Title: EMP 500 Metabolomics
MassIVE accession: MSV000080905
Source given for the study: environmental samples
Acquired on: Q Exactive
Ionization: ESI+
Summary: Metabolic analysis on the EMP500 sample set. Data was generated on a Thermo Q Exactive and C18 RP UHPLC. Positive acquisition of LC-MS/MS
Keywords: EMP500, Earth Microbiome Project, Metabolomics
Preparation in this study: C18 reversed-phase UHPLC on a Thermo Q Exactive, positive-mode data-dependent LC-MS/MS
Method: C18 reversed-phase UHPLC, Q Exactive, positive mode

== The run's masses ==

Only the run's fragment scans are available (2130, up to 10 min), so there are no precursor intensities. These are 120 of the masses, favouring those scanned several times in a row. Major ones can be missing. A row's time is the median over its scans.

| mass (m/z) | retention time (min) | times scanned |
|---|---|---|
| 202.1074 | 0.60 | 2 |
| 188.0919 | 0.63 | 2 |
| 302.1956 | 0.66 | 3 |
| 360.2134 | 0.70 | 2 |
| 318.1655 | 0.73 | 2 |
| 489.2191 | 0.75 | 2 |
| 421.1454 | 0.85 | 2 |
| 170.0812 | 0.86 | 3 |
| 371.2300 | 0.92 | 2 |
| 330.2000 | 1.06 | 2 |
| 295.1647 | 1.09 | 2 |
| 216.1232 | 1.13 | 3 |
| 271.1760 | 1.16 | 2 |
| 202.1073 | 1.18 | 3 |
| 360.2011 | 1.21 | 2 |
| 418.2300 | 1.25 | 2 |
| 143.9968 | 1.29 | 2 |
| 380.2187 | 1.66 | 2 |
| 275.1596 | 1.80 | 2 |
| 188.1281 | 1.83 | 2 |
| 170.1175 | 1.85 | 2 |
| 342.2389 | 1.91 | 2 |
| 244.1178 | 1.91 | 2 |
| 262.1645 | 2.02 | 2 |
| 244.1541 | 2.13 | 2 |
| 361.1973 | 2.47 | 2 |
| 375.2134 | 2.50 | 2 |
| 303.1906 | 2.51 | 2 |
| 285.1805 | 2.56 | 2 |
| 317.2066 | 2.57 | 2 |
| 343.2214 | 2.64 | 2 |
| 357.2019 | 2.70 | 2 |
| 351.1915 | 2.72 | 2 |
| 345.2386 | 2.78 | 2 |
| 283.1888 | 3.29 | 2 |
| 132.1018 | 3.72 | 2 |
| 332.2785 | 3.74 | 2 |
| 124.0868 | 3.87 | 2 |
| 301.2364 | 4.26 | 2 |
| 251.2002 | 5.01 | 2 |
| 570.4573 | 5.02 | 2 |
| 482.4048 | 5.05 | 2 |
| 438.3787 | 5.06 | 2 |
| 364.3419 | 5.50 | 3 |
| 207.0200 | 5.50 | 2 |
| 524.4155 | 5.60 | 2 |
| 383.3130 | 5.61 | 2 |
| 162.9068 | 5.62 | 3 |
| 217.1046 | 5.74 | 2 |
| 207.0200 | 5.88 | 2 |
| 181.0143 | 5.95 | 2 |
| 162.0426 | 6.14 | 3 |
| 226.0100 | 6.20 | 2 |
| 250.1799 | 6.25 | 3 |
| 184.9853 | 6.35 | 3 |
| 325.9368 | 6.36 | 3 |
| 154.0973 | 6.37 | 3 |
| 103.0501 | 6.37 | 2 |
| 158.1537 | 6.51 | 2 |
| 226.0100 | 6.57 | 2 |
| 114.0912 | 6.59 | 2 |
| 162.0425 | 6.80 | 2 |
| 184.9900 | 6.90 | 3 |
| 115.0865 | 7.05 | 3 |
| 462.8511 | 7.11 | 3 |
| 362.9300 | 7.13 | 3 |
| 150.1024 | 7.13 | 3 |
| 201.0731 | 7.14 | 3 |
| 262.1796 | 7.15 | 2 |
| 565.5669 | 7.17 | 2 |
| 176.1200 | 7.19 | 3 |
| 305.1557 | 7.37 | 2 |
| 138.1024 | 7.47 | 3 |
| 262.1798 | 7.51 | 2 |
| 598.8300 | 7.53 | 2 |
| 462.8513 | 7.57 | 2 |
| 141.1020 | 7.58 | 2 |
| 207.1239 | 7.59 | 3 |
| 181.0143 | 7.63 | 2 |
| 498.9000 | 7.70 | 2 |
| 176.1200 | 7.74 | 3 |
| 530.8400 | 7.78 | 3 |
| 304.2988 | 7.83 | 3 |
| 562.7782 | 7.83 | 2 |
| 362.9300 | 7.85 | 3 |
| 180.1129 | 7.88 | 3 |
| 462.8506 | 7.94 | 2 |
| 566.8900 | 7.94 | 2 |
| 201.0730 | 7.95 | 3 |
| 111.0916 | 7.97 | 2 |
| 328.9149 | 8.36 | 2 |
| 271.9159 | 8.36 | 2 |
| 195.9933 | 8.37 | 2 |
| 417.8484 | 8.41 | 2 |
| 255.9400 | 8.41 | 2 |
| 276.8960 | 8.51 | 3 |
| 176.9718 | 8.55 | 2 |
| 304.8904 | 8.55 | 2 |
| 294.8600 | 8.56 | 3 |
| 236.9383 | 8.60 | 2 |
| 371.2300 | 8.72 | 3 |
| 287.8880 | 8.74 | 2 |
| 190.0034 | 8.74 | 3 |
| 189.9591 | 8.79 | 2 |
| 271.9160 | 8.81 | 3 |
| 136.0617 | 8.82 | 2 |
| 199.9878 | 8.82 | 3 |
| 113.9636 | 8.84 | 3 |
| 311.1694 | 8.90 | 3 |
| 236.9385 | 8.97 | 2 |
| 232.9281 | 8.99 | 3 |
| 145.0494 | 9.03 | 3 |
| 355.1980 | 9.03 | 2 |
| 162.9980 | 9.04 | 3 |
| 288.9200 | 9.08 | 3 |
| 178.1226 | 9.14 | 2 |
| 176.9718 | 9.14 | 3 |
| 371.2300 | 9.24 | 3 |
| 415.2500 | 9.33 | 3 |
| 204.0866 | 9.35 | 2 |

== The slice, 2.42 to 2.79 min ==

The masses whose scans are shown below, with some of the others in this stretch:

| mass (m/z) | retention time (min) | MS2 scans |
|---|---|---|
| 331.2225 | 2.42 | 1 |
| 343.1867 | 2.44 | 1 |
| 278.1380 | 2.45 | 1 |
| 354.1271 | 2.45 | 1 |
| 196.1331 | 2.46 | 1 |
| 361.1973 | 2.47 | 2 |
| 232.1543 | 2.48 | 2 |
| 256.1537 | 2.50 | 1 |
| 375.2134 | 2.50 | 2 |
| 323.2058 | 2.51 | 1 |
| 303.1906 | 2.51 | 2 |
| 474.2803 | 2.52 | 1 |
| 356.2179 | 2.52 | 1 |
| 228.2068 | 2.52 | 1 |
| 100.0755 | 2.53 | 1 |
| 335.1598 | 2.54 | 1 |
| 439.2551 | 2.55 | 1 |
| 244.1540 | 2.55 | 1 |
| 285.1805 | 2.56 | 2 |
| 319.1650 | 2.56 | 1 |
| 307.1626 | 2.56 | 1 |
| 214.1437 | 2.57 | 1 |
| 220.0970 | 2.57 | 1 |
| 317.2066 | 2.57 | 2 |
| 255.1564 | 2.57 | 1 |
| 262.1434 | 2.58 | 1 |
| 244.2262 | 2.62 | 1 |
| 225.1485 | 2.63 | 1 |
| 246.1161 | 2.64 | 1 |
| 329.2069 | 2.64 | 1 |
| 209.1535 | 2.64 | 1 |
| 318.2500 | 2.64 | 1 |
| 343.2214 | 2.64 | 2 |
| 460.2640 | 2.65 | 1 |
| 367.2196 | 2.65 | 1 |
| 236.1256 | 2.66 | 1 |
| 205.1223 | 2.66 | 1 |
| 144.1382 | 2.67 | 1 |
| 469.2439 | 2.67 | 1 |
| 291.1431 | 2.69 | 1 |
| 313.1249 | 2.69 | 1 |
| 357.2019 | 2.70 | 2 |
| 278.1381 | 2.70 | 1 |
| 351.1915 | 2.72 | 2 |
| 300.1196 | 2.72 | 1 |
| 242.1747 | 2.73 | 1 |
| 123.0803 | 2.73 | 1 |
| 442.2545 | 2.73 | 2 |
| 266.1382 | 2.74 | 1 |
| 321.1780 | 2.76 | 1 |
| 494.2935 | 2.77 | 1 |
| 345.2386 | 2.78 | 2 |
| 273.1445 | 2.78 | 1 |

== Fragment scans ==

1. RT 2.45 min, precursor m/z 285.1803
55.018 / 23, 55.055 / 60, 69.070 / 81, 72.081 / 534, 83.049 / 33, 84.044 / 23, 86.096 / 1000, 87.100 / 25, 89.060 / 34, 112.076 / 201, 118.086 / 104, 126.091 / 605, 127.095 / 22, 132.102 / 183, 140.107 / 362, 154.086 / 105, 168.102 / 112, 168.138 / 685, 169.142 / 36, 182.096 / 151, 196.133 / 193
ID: C14H25N2O4+; most likely C14H24N2O4 as [M+H]+. No structure assigned. Likely class: Carboxylic acids and derivatives.
Peak assignments:
  55.055 = C4H7+
  69.070 = C5H9+
  72.081 = C4H10N+
  86.096 = C5H12N+
  112.076 = C6H10NO+
  118.086 = C5H12NO2+
  126.091 = C7H12NO+
  132.102 = C6H14NO2+
  140.107 = C8H14NO+
  154.086 = C8H12NO2+
  168.102 = C9H14NO2+
  168.138 = C10H18NO+
  182.096 = C13H12N+
  196.133 = C11H18NO2+ (loss of C3H7NO2)

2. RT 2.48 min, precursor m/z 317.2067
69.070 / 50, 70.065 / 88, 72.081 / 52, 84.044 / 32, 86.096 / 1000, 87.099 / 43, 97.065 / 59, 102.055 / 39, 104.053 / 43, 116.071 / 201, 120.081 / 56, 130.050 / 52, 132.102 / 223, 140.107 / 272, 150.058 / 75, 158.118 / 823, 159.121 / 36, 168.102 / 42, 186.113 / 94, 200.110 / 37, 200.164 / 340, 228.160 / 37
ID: C15H29N2O5+; most likely C15H28N2O5 as [M+H]+. No structure assigned. Likely class: Carboxylic acids and derivatives.
Peak assignments:
  69.070 = C5H9+
  70.065 = C4H8N+
  72.081 = C4H10N+
  86.096 = C5H12N+
  97.065 = C6H9O+
  116.071 = C5H10NO2+
  120.081 = C8H10N+
  130.050 = C5H8NO3+
  132.102 = C6H14NO2+
  140.107 = C8H14NO+
  158.118 = C8H16NO2+
  168.102 = C9H14NO2+
  186.113 = C9H16NO3+
  200.164 = C11H22NO2+

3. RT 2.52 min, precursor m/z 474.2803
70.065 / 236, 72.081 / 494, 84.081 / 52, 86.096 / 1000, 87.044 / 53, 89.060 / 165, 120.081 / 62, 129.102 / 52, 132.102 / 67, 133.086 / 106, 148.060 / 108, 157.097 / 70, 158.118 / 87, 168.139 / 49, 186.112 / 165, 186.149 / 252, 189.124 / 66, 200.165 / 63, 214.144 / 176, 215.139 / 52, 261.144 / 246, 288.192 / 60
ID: C22H40N3O8+; most likely C22H39N3O8 as [M+H]+. No structure assigned.
Peak assignments:
  70.065 = C4H8N+
  72.081 = C4H10N+
  84.081 = C5H10N+
  86.096 = C5H12N+
  87.044 = C4H7O2+
  89.060 = C4H9O2+
  120.081 = C8H10N+
  129.102 = C6H13N2O+
  132.102 = C6H14NO2+
  133.086 = C6H13O3+
  148.060 = C5H10NO4+
  157.097 = C7H13N2O2+
  158.118 = C8H16NO2+
  168.139 = C10H18NO+
  186.112 = C9H16NO3+
  186.149 = C10H20NO2+
  189.124 = C8H17N2O3+
  200.165 = C11H22NO2+
  214.144 = C11H20NO3+
  215.139 = C10H19N2O3+
  261.144 = C11H21N2O5+
  288.192 = C13H26N3O4+

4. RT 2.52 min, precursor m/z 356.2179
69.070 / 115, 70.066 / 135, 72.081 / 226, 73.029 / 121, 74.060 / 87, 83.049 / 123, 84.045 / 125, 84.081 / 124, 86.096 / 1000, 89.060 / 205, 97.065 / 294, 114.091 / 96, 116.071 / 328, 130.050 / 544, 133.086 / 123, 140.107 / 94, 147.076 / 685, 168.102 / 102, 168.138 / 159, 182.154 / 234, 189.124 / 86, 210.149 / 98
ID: C17H30N3O5+; most likely C17H29N3O5 as [M+H]+. No structure assigned.
Peak assignments:
  69.070 = C5H9+
  70.066 = C4H8N+
  72.081 = C4H10N+
  73.029 = C3H5O2+
  74.060 = C3H8NO+
  83.049 = C5H7O+
  84.045 = C4H6NO+
  84.081 = C5H10N+
  86.096 = C5H12N+
  97.065 = C6H9O+
  114.091 = C6H12NO+
  116.071 = C5H10NO2+
  130.050 = C5H8NO3+
  140.107 = C8H14NO+
  147.076 = C5H11N2O3+
  168.102 = C9H14NO2+
  168.138 = C10H18NO+
  182.154 = C11H20NO+
  189.124 = C8H17N2O3+
  210.149 = C12H20NO2+

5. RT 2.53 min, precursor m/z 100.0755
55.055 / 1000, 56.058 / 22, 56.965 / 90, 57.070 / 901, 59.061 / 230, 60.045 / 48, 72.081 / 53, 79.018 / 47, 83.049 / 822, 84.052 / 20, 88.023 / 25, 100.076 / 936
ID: Ion formula C5H10NO+; adduct and structure open.
Peak assignments:
  55.055 = C4H7+ (loss of CH3NO)
  57.070 = C4H9+ (loss of HNCO)
  60.045 = C2H6NO+ (loss of C3H4)
  72.081 = C4H10N+ (loss of CO)
  83.049 = C5H7O+ (loss of NH3)
  100.076 = C5H10NO+ precursor

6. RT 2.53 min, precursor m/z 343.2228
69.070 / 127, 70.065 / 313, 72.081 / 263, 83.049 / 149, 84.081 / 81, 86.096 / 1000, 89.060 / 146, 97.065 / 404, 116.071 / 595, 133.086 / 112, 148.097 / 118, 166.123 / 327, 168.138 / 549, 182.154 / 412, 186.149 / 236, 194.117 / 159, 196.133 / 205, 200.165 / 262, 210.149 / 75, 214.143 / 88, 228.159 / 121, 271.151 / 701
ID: C17H31N2O5+; most likely C17H30N2O5 as [M+H]+. No structure assigned. Likely class: Carboxylic acids and derivatives.
Peak assignments:
  69.070 = C5H9+
  70.065 = C4H8N+
  72.081 = C4H10N+
  83.049 = C5H7O+
  84.081 = C5H10N+
  86.096 = C5H12N+
  97.065 = C6H9O+
  116.071 = C5H10NO2+
  148.097 = C6H14NO3+
  166.123 = C10H16NO+
  168.138 = C10H18NO+
  182.154 = C11H20NO+
  186.149 = C10H20NO2+
  194.117 = C11H16NO2+
  196.133 = C11H18NO2+
  200.165 = C11H22NO2+
  210.149 = C12H20NO2+
  214.143 = C11H20NO3+
  228.159 = C12H22NO3+

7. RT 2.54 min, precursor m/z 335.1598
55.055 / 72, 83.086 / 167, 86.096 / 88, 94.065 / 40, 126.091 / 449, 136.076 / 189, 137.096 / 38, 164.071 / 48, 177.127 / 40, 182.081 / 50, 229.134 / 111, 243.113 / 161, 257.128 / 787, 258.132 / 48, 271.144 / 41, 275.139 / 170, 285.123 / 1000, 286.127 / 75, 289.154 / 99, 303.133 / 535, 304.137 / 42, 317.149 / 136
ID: C17H23N2O5+; most likely C17H22N2O5 as [M+H]+. No structure assigned.
Peak assignments:
  55.055 = C4H7+
  83.086 = C6H11+
  86.096 = C5H12N+
  94.065 = C6H8N+
  126.091 = C7H12NO+
  136.076 = C8H10NO+
  164.071 = C9H10NO2+
  177.127 = C12H17O+
  182.081 = C9H12NO3+
  229.134 = C14H17N2O+
  243.113 = C14H15N2O2+ (loss of C3H8O3)
  257.128 = C15H17N2O2+ (loss of C2H6O3)
  271.144 = C16H19N2O2+ (loss of CH2O2 + H2O)
  275.139 = C15H19N2O3+ (loss of C2H4O2)
  285.123 = C16H17N2O3+
  289.154 = C16H21N2O3+ (loss of CH2O2)
  303.133 = C16H19N2O4+ (loss of CH4O)
  317.149 = C17H21N2O4+ (loss of H2O)

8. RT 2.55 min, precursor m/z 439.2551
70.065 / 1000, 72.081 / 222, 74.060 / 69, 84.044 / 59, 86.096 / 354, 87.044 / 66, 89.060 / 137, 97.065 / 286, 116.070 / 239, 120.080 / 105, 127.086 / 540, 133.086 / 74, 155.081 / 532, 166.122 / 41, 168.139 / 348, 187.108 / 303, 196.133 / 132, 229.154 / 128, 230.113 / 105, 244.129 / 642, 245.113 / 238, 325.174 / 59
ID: C21H35N4O6+; most likely C21H34N4O6 as [M+H]+. No structure assigned.
Possible structures for C21H34N4O6 [M+H]+ (probability):
  CCCC=CC(=O)NC(C(=O)NCC(=O)N1CCCC1C(=O)NC(C)C(=O)O)C(C)C (in silico), p=0.12
  something else, p=0.88
Peak assignments:
  70.065 = C4H8N+
  72.081 = C4H10N+
  74.060 = C3H8NO+
  84.044 = C4H6NO+
  86.096 = C5H12N+
  87.044 = C4H7O2+
  97.065 = C6H9O+
  116.070 = C5H10NO2+
  120.080 = C8H10N+
  127.086 = C6H11N2O+
  155.081 = C7H11N2O2+
  166.122 = C10H16NO+
  168.139 = C10H18NO+
  187.108 = C8H15N2O3+
  196.133 = C11H18NO2+
  229.154 = C11H21N2O3+
  230.113 = C9H16N3O4+
  244.129 = C10H18N3O4+
  245.113 = C10H17N2O5+
  325.174 = C16H25N2O5+

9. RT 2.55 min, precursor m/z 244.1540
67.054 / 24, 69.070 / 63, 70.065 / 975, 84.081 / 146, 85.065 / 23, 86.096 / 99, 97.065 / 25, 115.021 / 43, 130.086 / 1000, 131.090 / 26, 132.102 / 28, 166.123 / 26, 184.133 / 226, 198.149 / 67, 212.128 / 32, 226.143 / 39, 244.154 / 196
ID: Ion formula C12H22NO4+; adduct and structure open. Likely class: Carboxylic acids and derivatives.
Peak assignments:
  69.070 = C5H9+
  70.065 = C4H8N+
  84.081 = C5H10N+
  86.096 = C5H12N+
  130.086 = C6H12NO2+
  184.133 = C10H18NO2+ (loss of C2H4O2)
  198.149 = C11H20NO2+ (loss of CH2O2)
  244.154 = C12H22NO4+ precursor

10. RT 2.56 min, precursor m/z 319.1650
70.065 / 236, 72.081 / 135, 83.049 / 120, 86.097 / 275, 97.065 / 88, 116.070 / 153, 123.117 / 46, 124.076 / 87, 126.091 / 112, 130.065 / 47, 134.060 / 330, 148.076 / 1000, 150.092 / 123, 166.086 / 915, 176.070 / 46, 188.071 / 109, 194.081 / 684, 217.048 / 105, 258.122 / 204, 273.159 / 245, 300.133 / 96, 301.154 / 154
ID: C17H23N2O4+; most likely C17H22N2O4 as [M+H]+. No structure assigned.
Possible structures for C17H22N2O4 [M+H]+ (probability):
  CCc1c(Cc2[nH]c(C(=O)O)c(C)c2CC)[nH]c(C(=O)O)c1C, p=0.07
  O=CN(CCc1c[nH]c2ccc(O)cc12)C(=O)CCCCCO, p=0.04
  something else, p=0.89
Peak assignments:
  70.065 = C4H8N+
  72.081 = C4H10N+
  83.049 = C5H7O+
  86.097 = C5H12N+
  97.065 = C6H9O+
  116.070 = C5H10NO2+
  123.117 = C9H15+
  124.076 = C7H10NO+
  126.091 = C7H12NO+
  130.065 = C9H8N+
  134.060 = C8H8NO+
  148.076 = C9H10NO+
  150.092 = C9H12NO+
  166.086 = C9H12NO2+
  176.070 = C10H10NO2+
  188.071 = C11H10NO2+
  194.081 = C10H12NO3+
  273.159 = C16H21N2O2+ (loss of CH2O2)
  301.154 = C17H21N2O3+ (loss of H2O)

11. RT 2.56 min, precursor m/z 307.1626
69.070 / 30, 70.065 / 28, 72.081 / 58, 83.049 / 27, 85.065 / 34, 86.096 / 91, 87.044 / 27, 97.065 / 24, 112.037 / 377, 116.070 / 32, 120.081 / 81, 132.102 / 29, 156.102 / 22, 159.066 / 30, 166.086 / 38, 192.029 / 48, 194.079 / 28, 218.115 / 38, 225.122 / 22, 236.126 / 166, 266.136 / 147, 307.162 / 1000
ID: Elutes with scan 1, and together they fit one molecule, C14H24N2O4, as [M+H]+ there and [M+Na]+ here. So this ion is probably C14H24N2NaO4+.
Peak assignments:
  69.070 = C5H9+
  70.065 = C4H8N+
  72.081 = C4H10N+
  83.049 = C5H7O+
  85.065 = C5H9O+
  86.096 = C5H12N+
  87.044 = C4H7O2+
  97.065 = C6H9O+
  112.037 = C3H7NNaO2+
  116.070 = C5H10NO2+
  120.081 = C8H10N+
  132.102 = C6H14NO2+
  156.102 = C8H14NO2+
  159.066 = C7H11O4+
  166.086 = C9H12NO2+
  194.079 = C8H13NNaO3+
  218.115 = C11H17NNaO2+ (loss of C3H7NO2)
  225.122 = C9H18N2NaO3+ (loss of C5H6O)
  236.126 = C11H19NNaO3+ (loss of C3H5NO)
  266.136 = C12H21NNaO4+ (loss of C2H3N)
  307.162 = C14H24N2NaO4+ precursor

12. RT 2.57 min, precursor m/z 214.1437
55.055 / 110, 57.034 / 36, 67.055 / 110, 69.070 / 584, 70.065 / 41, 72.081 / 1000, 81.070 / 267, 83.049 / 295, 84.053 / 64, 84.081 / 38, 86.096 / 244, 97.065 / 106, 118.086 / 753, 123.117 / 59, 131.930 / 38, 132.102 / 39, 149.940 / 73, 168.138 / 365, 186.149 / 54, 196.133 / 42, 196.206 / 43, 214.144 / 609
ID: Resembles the [M+H]+ spectrum of FA 10:2 amide of valine (m/z 268.1907); the precursor differs by -C4H6. Ion C11H20NO3+, neutral C11H19NO3. The link is tentative.
Peak assignments:
  55.055 = C4H7+
  57.034 = C3H5O+
  67.055 = C5H7+
  69.070 = C5H9+
  72.081 = C4H10N+
  81.070 = C6H9+
  83.049 = C5H7O+
  97.065 = C6H9O+
  118.086 = C5H12NO2+ (loss of C6H8O)
  123.117 = C9H15+ (loss of C2H5NO3)
  168.138 = C10H18NO+ (loss of CH2O2)
  196.133 = C11H18NO2+ (loss of H2O)
  214.144 = C11H20NO3+ precursor

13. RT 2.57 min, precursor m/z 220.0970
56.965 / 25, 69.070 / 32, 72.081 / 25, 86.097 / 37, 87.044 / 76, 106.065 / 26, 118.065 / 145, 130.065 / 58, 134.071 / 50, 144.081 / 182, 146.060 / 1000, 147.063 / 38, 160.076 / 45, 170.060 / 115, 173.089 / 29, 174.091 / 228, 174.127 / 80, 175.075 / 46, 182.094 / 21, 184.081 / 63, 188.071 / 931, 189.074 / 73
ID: Ion formula C12H14NO3+; adduct and structure open. Likely class: Indoles and derivatives.
Peak assignments:
  87.044 = C4H7O2+
  118.065 = C8H8N+
  130.065 = C9H8N+ (loss of C3H6O3)
  144.081 = C10H10N+ (loss of C2H4O3)
  146.060 = C9H8NO+ (loss of C3H6O2)
  160.076 = C10H10NO+ (loss of C2H4O2)
  170.060 = C11H8NO+
  174.091 = C11H12NO+ (loss of CH2O2)
  175.075 = C11H11O2+ (loss of CH3NO)
  188.071 = C11H10NO2+ (loss of CH4O)

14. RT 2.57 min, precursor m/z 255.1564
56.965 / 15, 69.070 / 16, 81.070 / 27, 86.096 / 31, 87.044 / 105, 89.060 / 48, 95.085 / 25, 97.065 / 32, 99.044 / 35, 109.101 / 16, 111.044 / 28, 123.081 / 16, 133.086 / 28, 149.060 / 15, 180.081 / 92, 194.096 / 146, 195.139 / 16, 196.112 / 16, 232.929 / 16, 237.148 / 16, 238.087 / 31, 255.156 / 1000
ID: Best ion formula, uncertain: C9H23N2O6+. Possibly formed in the source.
Peak assignments:
  69.070 = C5H9+
  81.070 = C6H9+
  86.096 = C5H12N+
  87.044 = C4H7O2+
  89.060 = C4H9O2+
  95.085 = C7H11+
  97.065 = C6H9O+
  99.044 = C5H7O2+
  109.101 = C8H13+
  111.044 = C6H7O2+
  123.081 = C8H11O+
  133.086 = C6H13O3+
  255.156 = C9H23N2O6+ precursor

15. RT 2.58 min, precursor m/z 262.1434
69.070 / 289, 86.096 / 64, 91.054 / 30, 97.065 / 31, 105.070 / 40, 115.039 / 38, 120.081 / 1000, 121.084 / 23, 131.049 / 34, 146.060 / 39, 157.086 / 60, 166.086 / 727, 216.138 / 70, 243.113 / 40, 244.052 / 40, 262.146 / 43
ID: C15H20NO3+; most likely C15H19NO3 as [M+H]+. No structure assigned.
Peak assignments:
  69.070 = C5H9+
  86.096 = C5H12N+
  105.070 = C8H9+
  120.081 = C8H10N+
  157.086 = C8H13O3+
  166.086 = C9H12NO2+ (loss of C6H8O)
  216.138 = C14H18NO+ (loss of CH2O2)
  262.146 = C15H20NO3+ precursor

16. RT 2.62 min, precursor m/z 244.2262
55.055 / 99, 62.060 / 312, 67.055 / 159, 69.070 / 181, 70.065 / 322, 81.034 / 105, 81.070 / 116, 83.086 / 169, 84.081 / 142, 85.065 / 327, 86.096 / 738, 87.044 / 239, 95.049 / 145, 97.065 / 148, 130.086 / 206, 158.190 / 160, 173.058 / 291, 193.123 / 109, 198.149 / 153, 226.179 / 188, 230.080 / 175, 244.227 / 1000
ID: Level 3: NAE 12:0 | C14H29NO2 | [M+H]+.
Peak assignments:
  55.055 = C4H7+
  62.060 = C2H8NO+
  67.055 = C5H7+
  69.070 = C5H9+
  70.065 = C4H8N+
  81.034 = C5H5O+
  81.070 = C6H9+
  83.086 = C6H11+
  84.081 = C5H10N+
  85.065 = C5H9O+
  87.044 = C4H7O2+
  95.049 = C6H7O+
  97.065 = C6H9O+
  130.086 = C6H12NO2+
  158.190 = C10H24N+ (loss of C4H6O2)
  244.227 = C14H30NO2+ precursor

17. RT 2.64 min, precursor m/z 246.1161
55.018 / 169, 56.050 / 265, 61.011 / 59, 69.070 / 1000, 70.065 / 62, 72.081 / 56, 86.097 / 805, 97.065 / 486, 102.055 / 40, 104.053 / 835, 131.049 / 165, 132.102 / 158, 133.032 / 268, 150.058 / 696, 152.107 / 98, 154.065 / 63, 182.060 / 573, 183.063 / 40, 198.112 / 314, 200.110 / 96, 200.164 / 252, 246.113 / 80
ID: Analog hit: Met-C6:0 | CCCCCC(=O)NC(CCSC)C(=O)O | [M+H]+ | delta -2.0157 | -H2. Ion C11H20NO3S+, neutral C11H19NO3S. Treat the relationship as a lead only.
Peak assignments:
  56.050 = C3H6N+
  61.011 = C2H5S+
  69.070 = C5H9+
  86.097 = C5H12N+
  97.065 = C6H9O+
  102.055 = C4H8NO2+
  104.053 = C4H10NS+
  133.032 = C5H9O2S+
  150.058 = C5H12NO2S+ (loss of C6H8O)
  152.107 = C9H14NO+ (loss of C2H6O2S)
  198.112 = C10H16NO3+ (loss of CH4S)
  200.110 = C10H18NOS+ (loss of CH2O2)

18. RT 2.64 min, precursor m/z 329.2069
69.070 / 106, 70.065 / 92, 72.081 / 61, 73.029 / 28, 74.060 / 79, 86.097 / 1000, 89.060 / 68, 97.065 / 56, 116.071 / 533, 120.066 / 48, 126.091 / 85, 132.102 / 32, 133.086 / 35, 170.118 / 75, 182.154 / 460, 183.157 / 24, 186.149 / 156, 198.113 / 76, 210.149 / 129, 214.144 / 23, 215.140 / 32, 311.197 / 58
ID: C16H29N2O5+; most likely C16H28N2O5 as [M+H]+. No structure assigned. Likely class: Carboxylic acids and derivatives.
Peak assignments:
  69.070 = C5H9+
  70.065 = C4H8N+
  72.081 = C4H10N+
  74.060 = C3H8NO+
  86.097 = C5H12N+
  89.060 = C4H9O2+
  97.065 = C6H9O+
  116.071 = C5H10NO2+
  120.066 = C4H10NO3+
  126.091 = C7H12NO+
  170.118 = C9H16NO2+
  182.154 = C11H20NO+
  186.149 = C10H20NO2+
  198.113 = C10H16NO3+
  210.149 = C12H20NO2+
  311.197 = C16H27N2O4+ (loss of H2O)

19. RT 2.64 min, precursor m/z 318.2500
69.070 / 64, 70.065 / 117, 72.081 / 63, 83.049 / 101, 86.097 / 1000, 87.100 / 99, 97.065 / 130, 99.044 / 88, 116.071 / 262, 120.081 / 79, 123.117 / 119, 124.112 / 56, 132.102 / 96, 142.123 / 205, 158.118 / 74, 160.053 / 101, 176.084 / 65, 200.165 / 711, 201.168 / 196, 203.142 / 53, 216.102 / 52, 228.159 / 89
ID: Low-mass fragments fit 124.112 C8H14N+, 123.117 C9H15+, 116.071 C5H10NO2+, 97.065 C6H9O+, 86.097 C5H12N+, 83.049 C5H7O+, 72.081 C4H10N+, 70.065 C4H8N+, 69.070 C5H9+. Possible markers: 86.097 (leucine or isoleucine immonium).

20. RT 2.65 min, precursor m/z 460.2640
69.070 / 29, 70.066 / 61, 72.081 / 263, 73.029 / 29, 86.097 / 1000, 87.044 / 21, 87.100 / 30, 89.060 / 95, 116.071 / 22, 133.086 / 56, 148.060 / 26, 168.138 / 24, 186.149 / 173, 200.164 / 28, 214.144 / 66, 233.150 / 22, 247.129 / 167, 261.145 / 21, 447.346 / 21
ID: Best ion formula, uncertain: C21H38N3O8+. Another ion of the same compound would help confirm this.
Peak assignments:
  70.066 = C4H8N+
  72.081 = C4H10N+
  86.097 = C5H12N+
  89.060 = C4H9O2+
  133.086 = C6H13O3+
  186.149 = C10H20NO2+
  214.144 = C11H20NO3+
  247.129 = C10H19N2O5+

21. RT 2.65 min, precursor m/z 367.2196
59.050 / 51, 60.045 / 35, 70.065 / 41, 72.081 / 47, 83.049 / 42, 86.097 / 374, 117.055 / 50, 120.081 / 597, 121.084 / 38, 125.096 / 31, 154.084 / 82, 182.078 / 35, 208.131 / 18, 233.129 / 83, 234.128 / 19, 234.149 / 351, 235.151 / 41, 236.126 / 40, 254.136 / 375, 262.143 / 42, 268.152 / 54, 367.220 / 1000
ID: C17H32N2NaO5+; most likely C17H32N2O5 as [M+Na]+. No structure assigned. Likely class: Carboxylic acids and derivatives.
Peak assignments:
  59.050 = C3H7O+
  60.045 = C2H6NO+
  70.065 = C4H8N+
  72.081 = C4H10N+
  83.049 = C5H7O+
  86.097 = C5H12N+
  117.055 = C5H9O3+
  120.081 = C8H10N+
  125.096 = C8H13O+
  154.084 = C6H13NNaO2+
  182.078 = C7H13NNaO3+
  234.149 = C14H20NO2+
  236.126 = C11H19NNaO3+
  254.136 = C11H21NNaO4+
  262.143 = C15H20NO3+
  268.152 = C12H23NNaO4+ (loss of C5H9NO)
  367.220 = C17H32N2NaO5+ precursor

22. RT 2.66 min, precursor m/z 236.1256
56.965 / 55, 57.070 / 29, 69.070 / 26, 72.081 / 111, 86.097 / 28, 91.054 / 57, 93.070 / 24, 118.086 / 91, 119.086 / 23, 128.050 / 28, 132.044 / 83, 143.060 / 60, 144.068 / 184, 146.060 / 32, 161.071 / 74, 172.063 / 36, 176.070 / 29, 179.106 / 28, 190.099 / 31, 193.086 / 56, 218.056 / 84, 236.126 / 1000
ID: Low-mass fragments fit 118.086 C5H12NO2+, 93.070 C7H9+, 86.097 C5H12N+, 72.081 C4H10N+, 69.070 C5H9+, 57.070 C4H9+. Possible markers: 86.097 (leucine or isoleucine immonium).

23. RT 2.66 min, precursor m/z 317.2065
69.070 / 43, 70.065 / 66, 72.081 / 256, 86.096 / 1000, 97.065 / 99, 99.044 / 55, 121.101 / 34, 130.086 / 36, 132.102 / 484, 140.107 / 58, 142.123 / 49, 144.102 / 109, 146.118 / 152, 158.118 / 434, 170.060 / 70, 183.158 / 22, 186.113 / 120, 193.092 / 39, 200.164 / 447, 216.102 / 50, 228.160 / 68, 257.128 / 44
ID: Best ion formula, uncertain: C15H29N2O5+. Another ion of the same compound would help confirm this.
Peak assignments:
  69.070 = C5H9+
  70.065 = C4H8N+
  72.081 = C4H10N+
  86.096 = C5H12N+
  97.065 = C6H9O+
  99.044 = C5H7O2+
  132.102 = C6H14NO2+
  140.107 = C8H14NO+
  142.123 = C8H16NO+
  144.102 = C7H14NO2+
  146.118 = C7H16NO2+
  158.118 = C8H16NO2+
  170.060 = C11H8NO+
  186.113 = C9H16NO3+
  200.164 = C11H22NO2+
  228.160 = C12H22NO3+ (loss of C3H7NO2)

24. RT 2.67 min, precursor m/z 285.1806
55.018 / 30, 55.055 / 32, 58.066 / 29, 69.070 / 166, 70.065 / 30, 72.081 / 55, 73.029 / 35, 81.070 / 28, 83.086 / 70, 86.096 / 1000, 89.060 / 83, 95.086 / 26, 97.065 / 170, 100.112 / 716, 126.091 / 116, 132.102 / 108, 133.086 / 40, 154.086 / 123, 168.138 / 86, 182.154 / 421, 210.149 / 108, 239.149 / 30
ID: C14H25N2O4+; most likely C14H24N2O4 as [M+H]+. No structure assigned.
Peak assignments:
  69.070 = C5H9+
  72.081 = C4H10N+
  83.086 = C6H11+
  86.096 = C5H12N+
  97.065 = C6H9O+
  100.112 = C6H14N+
  126.091 = C7H12NO+
  132.102 = C6H14NO2+
  154.086 = C8H12NO2+
  168.138 = C10H18NO+
  182.154 = C11H20NO+
  210.149 = C12H20NO2+ (loss of C2H5NO2)

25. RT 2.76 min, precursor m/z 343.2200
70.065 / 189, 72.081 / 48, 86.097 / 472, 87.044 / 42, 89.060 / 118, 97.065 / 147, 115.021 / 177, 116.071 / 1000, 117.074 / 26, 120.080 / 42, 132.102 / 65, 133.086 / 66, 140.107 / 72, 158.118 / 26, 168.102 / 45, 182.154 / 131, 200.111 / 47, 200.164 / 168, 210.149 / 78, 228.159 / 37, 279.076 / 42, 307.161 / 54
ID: Low-mass fragments fit 132.102 C6H14NO2+, 116.071 C5H10NO2+, 89.060 C4H9O2+, 86.097 C5H12N+, 70.065 C4H8N+. Possible markers: 86.097 (leucine or isoleucine immonium), 70.065 (proline immonium).

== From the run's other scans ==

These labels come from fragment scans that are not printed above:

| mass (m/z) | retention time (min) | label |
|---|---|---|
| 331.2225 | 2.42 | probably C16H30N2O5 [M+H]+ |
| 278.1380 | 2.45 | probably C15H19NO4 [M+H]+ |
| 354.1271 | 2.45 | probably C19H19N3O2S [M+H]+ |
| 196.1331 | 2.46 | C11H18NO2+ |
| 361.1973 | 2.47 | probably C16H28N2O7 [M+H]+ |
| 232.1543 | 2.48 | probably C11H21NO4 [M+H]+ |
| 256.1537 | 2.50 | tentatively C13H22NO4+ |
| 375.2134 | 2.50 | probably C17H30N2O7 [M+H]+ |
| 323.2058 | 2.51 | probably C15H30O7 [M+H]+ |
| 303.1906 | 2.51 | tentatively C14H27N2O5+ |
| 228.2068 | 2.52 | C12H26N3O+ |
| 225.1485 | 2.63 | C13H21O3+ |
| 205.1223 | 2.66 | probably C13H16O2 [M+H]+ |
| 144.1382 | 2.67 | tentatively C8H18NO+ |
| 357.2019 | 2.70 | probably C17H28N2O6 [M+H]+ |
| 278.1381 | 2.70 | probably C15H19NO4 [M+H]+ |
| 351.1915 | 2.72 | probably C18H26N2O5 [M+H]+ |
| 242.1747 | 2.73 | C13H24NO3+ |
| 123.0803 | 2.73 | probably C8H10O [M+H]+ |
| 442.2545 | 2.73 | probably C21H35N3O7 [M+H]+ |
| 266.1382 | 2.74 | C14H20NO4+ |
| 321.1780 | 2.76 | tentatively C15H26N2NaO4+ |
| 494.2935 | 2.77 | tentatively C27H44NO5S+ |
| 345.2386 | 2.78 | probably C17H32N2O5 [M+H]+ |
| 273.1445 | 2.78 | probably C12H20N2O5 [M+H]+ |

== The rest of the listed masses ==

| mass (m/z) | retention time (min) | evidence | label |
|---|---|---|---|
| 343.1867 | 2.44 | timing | probably [M+H-H2O]+ of the molecule that gives 361.1973 (C16H28N2O7) |
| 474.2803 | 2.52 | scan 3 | probably C22H39N3O8 [M+H]+ |
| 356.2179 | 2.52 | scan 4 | probably C17H29N3O5 [M+H]+ |
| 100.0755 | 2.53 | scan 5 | C5H10NO+ |
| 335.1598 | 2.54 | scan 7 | probably C17H22N2O5 [M+H]+ |
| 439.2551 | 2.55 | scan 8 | probably C21H34N4O6 [M+H]+ |
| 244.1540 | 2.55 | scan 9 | C12H22NO4+ |
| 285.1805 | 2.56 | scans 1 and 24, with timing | probably [M+H]+ of the molecule that gives 307.1626 (C14H24N2O4) |
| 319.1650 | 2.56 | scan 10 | probably C17H22N2O4 [M+H]+ |
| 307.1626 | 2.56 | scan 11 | probably C14H24N2O4 [M+Na]+ |
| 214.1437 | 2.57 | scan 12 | probably C11H19NO3 [M+H]+ |
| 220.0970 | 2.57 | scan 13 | C12H14NO3+ |
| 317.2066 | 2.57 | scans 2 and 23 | probably C15H28N2O5 [M+H]+ |
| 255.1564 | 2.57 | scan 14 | tentatively C9H23N2O6+ |
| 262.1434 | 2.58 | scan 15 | probably C15H19NO3 [M+H]+ |
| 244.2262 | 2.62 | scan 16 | NAE 12:0, C14H29NO2 [M+H]+ |
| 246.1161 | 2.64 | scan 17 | probably C11H19NO3S [M+H]+ |
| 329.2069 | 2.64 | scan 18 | probably C16H28N2O5 [M+H]+ |
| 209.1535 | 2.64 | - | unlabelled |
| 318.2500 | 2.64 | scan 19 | unlabelled |
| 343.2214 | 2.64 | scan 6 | probably C17H30N2O5 [M+H]+ |
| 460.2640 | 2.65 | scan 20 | tentatively C21H38N3O8+ |
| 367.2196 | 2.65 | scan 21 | probably C17H32N2O5 [M+Na]+ |
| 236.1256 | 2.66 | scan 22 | unlabelled |
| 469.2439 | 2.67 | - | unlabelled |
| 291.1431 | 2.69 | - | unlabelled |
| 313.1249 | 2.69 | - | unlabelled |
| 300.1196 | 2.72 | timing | probably [M+Na]+ of the molecule that gives 278.1381 (C15H19NO4) |

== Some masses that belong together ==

- At 2.47 min, 2 masses probably come from one molecule, C16H28N2O7: 361.1973 [M+H]+ and 343.1867 [M+H-H2O]+.
- At 2.56 min, 2 masses probably come from one molecule, C14H24N2O4: 307.1626 [M+Na]+ and 285.1805 [M+H]+.
- At 2.70 min, 2 masses probably come from one molecule, C15H19NO4: 278.1381 [M+H]+ and 300.1196 [M+Na]+.